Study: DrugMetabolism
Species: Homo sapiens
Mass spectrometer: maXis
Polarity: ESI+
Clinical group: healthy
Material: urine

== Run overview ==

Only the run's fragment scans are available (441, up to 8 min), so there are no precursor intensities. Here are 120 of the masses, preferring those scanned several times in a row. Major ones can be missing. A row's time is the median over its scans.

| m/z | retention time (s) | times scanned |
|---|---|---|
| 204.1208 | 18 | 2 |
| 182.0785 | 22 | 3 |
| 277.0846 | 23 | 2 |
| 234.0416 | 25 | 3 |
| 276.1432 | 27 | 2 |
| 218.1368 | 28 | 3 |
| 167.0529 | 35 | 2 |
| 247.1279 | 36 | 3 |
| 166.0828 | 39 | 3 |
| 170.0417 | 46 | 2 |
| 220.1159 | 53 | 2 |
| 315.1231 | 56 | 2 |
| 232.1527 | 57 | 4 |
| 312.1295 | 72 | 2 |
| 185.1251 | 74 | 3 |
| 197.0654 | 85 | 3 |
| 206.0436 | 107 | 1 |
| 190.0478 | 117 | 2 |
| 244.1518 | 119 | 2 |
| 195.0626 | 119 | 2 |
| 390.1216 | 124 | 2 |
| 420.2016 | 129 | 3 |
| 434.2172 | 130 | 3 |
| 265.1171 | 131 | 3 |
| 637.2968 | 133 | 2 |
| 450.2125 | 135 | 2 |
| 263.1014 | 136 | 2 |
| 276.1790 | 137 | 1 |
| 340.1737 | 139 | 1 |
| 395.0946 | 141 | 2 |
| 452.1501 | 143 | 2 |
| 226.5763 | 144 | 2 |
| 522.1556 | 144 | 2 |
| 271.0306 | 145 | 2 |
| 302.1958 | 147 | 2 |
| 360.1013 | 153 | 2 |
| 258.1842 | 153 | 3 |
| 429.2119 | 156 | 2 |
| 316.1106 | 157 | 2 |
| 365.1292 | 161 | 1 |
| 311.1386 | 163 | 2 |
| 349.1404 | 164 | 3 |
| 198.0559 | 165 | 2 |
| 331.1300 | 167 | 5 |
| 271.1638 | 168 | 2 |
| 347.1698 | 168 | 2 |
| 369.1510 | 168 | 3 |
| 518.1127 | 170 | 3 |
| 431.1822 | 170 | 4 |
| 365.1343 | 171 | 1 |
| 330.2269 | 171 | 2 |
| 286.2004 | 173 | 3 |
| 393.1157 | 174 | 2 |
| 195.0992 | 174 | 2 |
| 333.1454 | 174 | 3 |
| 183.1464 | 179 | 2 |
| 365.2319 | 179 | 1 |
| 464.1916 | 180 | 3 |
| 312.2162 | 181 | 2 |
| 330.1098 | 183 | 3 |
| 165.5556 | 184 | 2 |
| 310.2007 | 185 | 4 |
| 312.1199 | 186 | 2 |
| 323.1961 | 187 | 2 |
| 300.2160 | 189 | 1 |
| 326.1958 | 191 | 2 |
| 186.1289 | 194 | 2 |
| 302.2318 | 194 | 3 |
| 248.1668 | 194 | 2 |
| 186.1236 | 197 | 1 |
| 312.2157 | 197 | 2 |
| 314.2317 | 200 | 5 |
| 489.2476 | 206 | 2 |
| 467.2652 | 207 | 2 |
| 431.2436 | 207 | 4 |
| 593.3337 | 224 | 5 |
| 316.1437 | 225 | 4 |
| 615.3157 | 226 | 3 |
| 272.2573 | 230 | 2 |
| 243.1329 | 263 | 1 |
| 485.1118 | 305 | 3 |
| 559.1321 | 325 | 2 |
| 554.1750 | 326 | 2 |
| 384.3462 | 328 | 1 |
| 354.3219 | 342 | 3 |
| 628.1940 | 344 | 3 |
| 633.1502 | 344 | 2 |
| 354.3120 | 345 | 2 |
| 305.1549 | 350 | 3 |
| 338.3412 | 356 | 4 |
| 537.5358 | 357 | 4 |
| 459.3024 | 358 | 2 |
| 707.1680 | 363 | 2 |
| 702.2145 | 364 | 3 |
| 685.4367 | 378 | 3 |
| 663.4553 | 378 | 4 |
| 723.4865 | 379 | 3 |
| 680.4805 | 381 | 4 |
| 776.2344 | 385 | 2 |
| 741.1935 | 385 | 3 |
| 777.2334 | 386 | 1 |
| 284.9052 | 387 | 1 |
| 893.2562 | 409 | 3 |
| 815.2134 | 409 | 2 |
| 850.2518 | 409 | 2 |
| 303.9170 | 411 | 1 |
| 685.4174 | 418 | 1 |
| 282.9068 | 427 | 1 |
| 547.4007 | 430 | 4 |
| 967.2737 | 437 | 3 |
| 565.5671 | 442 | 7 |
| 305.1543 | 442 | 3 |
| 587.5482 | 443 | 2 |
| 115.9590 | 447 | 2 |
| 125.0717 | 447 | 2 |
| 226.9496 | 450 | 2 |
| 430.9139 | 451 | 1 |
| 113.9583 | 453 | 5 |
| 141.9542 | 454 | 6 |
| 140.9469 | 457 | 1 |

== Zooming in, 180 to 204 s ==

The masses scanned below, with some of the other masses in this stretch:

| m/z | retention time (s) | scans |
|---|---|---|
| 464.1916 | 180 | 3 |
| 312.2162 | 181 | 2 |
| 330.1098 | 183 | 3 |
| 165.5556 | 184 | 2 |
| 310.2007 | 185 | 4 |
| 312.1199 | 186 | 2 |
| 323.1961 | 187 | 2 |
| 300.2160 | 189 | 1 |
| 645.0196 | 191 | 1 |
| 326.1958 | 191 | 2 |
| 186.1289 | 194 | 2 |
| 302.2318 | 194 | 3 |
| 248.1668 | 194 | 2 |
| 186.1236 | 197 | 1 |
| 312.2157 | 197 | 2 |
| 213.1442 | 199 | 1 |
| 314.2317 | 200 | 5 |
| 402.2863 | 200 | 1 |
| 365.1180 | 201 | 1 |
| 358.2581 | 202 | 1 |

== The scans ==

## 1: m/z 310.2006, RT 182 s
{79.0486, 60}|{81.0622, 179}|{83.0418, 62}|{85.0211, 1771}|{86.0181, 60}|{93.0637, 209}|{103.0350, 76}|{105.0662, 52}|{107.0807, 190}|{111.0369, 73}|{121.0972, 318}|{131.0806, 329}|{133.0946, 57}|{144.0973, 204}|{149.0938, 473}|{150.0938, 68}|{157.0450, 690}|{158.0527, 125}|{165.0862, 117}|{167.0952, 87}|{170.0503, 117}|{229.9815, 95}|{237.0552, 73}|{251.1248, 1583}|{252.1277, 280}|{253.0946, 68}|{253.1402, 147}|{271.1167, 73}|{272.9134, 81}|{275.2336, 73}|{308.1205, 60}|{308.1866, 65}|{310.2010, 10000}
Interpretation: Ion formula C17H28NO4+; adduct and structure open.

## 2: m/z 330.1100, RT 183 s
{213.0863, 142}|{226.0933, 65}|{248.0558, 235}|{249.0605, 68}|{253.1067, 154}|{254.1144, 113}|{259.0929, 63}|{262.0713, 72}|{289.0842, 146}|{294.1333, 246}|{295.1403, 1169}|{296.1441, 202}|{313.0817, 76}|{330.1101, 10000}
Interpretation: Ion formula probably C16H17ClN5O+. (p = 0.63).
Peak assignments:
  248.0558 C12H11ClN3O+ (loss of C4H6N2)
  253.1067 C14H13N4O+ (loss of C2H4ClN)
  262.0713 C13H13ClN3O+ (loss of C3H4N2)
  289.0842 C14H14ClN4O+ (loss of C2H3N)
  294.1333 C16H16N5O+ (loss of HCl)
  313.0817 C16H14ClN4O+ (loss of NH3)
  330.1101 C16H17ClN5O+ precursor

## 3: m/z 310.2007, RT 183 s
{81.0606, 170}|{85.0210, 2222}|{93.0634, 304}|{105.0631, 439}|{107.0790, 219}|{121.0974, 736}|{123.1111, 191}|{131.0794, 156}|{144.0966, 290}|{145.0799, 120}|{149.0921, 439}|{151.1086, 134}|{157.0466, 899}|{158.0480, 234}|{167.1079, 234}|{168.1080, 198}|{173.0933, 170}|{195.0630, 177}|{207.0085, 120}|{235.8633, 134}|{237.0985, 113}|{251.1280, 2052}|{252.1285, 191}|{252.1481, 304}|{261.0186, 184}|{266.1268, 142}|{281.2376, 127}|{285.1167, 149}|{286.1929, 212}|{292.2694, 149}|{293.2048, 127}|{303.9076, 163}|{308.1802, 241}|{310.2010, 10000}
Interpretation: Ion formula C17H28NO4+; adduct and structure open.

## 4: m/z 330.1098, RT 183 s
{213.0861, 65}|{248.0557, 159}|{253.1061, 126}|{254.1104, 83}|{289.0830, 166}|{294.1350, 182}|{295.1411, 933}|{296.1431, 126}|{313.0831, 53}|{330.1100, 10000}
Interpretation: Ion formula probably C16H17ClN5O+. (p = 0.63).
Peak assignments:
  248.0557 C12H11ClN3O+ (loss of C4H6N2)
  253.1061 C14H13N4O+ (loss of C2H4ClN)
  289.0830 C14H14ClN4O+ (loss of C2H3N)
  294.1350 C16H16N5O+ (loss of HCl)
  313.0831 C16H14ClN4O+ (loss of NH3)
  330.1100 C16H17ClN5O+ precursor

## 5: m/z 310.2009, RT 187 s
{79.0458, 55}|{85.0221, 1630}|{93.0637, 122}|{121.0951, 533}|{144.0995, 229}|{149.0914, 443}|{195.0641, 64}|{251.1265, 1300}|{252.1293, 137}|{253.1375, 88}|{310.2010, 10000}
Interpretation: Ion formula C17H28NO4+; adduct and structure open.

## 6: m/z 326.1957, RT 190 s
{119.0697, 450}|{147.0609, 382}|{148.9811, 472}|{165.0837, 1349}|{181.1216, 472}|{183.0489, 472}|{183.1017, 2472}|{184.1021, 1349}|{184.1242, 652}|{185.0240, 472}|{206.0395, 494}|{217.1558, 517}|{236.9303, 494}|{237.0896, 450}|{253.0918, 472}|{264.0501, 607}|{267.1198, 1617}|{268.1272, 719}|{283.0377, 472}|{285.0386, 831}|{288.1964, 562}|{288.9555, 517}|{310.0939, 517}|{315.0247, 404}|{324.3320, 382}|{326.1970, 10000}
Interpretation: Ion formula probably C17H28NO5+. A better scan would help confirm this.

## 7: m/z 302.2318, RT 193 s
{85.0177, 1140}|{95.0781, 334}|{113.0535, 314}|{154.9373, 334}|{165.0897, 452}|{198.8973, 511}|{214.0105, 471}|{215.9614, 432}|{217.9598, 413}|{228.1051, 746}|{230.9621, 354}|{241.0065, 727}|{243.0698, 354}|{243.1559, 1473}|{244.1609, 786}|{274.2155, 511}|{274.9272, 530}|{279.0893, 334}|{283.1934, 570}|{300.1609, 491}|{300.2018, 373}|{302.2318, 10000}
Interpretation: Ion formula probably C16H32NO4+. A better scan would help confirm this.

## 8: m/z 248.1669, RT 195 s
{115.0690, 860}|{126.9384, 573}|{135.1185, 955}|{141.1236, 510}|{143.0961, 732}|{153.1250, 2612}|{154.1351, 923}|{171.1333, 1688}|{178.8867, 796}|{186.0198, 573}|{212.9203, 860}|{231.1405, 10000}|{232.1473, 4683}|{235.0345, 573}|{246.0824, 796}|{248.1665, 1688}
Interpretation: Ion formula probably C12H26NO2S+. This ion alone may not settle the call. (p = 0.70).
Peak assignments:
  231.1405 C12H23O2S+ (loss of NH3)
  248.1665 C12H26NO2S+ precursor

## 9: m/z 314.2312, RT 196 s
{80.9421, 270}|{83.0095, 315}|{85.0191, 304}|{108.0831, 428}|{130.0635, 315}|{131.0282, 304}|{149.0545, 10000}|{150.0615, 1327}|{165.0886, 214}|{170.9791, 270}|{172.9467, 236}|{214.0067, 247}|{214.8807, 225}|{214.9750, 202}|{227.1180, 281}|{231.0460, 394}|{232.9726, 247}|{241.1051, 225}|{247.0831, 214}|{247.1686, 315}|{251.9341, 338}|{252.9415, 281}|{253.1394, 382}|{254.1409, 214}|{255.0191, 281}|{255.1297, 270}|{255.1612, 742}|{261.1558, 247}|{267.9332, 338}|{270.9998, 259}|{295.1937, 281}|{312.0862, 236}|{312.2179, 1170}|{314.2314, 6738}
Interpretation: Ion formula C17H32NO4+; adduct and structure open. A better scan would help confirm this. Much of the strong signal is not assigned to this ion.

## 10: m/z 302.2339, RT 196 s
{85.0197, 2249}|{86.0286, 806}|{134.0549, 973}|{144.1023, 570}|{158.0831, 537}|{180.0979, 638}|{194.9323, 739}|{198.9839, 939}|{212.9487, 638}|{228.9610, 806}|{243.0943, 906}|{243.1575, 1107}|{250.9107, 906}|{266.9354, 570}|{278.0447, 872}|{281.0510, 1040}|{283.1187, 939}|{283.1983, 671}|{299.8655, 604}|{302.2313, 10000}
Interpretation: Ion formula probably C16H32NO4+. A better scan would help confirm this.

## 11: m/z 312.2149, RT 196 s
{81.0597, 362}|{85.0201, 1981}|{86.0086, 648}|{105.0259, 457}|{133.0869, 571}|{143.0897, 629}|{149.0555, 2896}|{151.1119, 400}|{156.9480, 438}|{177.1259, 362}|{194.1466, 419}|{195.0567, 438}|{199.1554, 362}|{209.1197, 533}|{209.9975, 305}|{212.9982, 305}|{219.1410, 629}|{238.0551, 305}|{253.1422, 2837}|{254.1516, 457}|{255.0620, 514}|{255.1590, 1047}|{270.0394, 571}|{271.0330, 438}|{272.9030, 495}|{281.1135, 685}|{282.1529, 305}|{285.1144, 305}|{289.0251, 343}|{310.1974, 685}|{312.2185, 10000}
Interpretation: Ion formula probably C17H30NO4+. A better scan would help confirm this.

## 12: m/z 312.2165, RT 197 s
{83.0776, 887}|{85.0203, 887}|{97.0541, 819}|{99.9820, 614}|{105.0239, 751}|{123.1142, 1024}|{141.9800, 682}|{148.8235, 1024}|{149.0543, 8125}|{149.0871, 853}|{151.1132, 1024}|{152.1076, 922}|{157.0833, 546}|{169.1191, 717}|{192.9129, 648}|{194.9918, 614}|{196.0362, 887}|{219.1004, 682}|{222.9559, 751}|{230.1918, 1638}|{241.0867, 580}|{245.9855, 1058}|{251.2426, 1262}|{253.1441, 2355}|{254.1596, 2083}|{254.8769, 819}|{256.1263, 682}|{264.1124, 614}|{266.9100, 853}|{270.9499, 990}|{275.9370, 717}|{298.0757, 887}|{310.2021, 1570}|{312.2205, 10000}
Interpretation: Losses from the precursor: C3H9N to 253.1441. Fragments with one fitting formula: 152.1076 C9H14NO+.

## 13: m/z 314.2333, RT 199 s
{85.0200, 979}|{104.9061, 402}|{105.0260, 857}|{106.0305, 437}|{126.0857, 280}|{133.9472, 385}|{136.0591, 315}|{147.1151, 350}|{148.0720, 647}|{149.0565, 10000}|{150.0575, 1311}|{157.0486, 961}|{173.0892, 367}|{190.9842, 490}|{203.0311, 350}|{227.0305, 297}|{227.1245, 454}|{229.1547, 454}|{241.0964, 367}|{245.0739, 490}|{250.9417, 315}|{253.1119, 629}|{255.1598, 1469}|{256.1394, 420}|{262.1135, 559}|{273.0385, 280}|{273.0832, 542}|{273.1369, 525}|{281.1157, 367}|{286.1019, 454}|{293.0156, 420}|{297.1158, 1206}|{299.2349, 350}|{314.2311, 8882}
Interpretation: Ion formula probably C17H32NO4+. A better scan would help confirm this. Much of the strong signal is not assigned to this ion.

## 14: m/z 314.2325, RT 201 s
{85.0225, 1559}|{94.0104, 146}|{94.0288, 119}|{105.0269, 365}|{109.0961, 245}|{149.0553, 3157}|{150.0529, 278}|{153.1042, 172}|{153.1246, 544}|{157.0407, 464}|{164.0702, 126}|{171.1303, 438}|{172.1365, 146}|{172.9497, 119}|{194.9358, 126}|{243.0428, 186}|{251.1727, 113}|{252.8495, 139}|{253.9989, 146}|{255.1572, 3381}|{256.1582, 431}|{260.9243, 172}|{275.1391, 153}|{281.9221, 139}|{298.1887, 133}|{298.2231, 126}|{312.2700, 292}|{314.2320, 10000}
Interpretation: Ion formula C17H32NO4+; adduct and structure open.

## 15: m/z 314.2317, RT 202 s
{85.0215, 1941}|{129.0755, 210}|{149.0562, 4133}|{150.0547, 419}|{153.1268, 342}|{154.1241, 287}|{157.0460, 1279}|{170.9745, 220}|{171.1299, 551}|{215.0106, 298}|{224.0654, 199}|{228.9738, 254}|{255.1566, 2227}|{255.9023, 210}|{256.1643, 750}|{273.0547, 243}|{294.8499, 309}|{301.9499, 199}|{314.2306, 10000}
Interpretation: Ion formula C17H32NO4+; adduct and structure open.

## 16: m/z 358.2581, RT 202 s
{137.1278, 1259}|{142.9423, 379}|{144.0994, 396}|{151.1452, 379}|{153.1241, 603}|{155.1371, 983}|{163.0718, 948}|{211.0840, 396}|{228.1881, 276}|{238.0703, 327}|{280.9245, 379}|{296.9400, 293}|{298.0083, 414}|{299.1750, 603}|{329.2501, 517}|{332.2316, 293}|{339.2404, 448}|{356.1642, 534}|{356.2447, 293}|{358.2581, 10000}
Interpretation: Ion formula probably C19H36NO5+. A better scan would help confirm this.

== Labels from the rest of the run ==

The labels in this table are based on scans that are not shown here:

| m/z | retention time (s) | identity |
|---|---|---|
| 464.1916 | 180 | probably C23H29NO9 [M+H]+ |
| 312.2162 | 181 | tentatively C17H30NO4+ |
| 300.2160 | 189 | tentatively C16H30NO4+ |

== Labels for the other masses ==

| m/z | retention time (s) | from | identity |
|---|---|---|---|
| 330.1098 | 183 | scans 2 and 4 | tentatively C16H17ClN5O+ |
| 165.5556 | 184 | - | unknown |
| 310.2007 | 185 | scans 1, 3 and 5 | probably C17H28NO4+ |
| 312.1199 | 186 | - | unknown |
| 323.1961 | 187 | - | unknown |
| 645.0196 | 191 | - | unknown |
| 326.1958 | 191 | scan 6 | tentatively C17H28NO5+ |
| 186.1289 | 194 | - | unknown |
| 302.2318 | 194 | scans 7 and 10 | tentatively C16H32NO4+ |
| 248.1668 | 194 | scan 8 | tentatively C12H26NO2S+ |
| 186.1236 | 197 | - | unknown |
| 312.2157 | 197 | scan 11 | tentatively C17H30NO4+ |
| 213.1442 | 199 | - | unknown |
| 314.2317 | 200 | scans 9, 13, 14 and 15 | probably C17H32NO4+ (the spectrum may be mixed) |
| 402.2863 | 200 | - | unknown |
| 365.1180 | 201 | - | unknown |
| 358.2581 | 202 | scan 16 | tentatively C19H36NO5+ |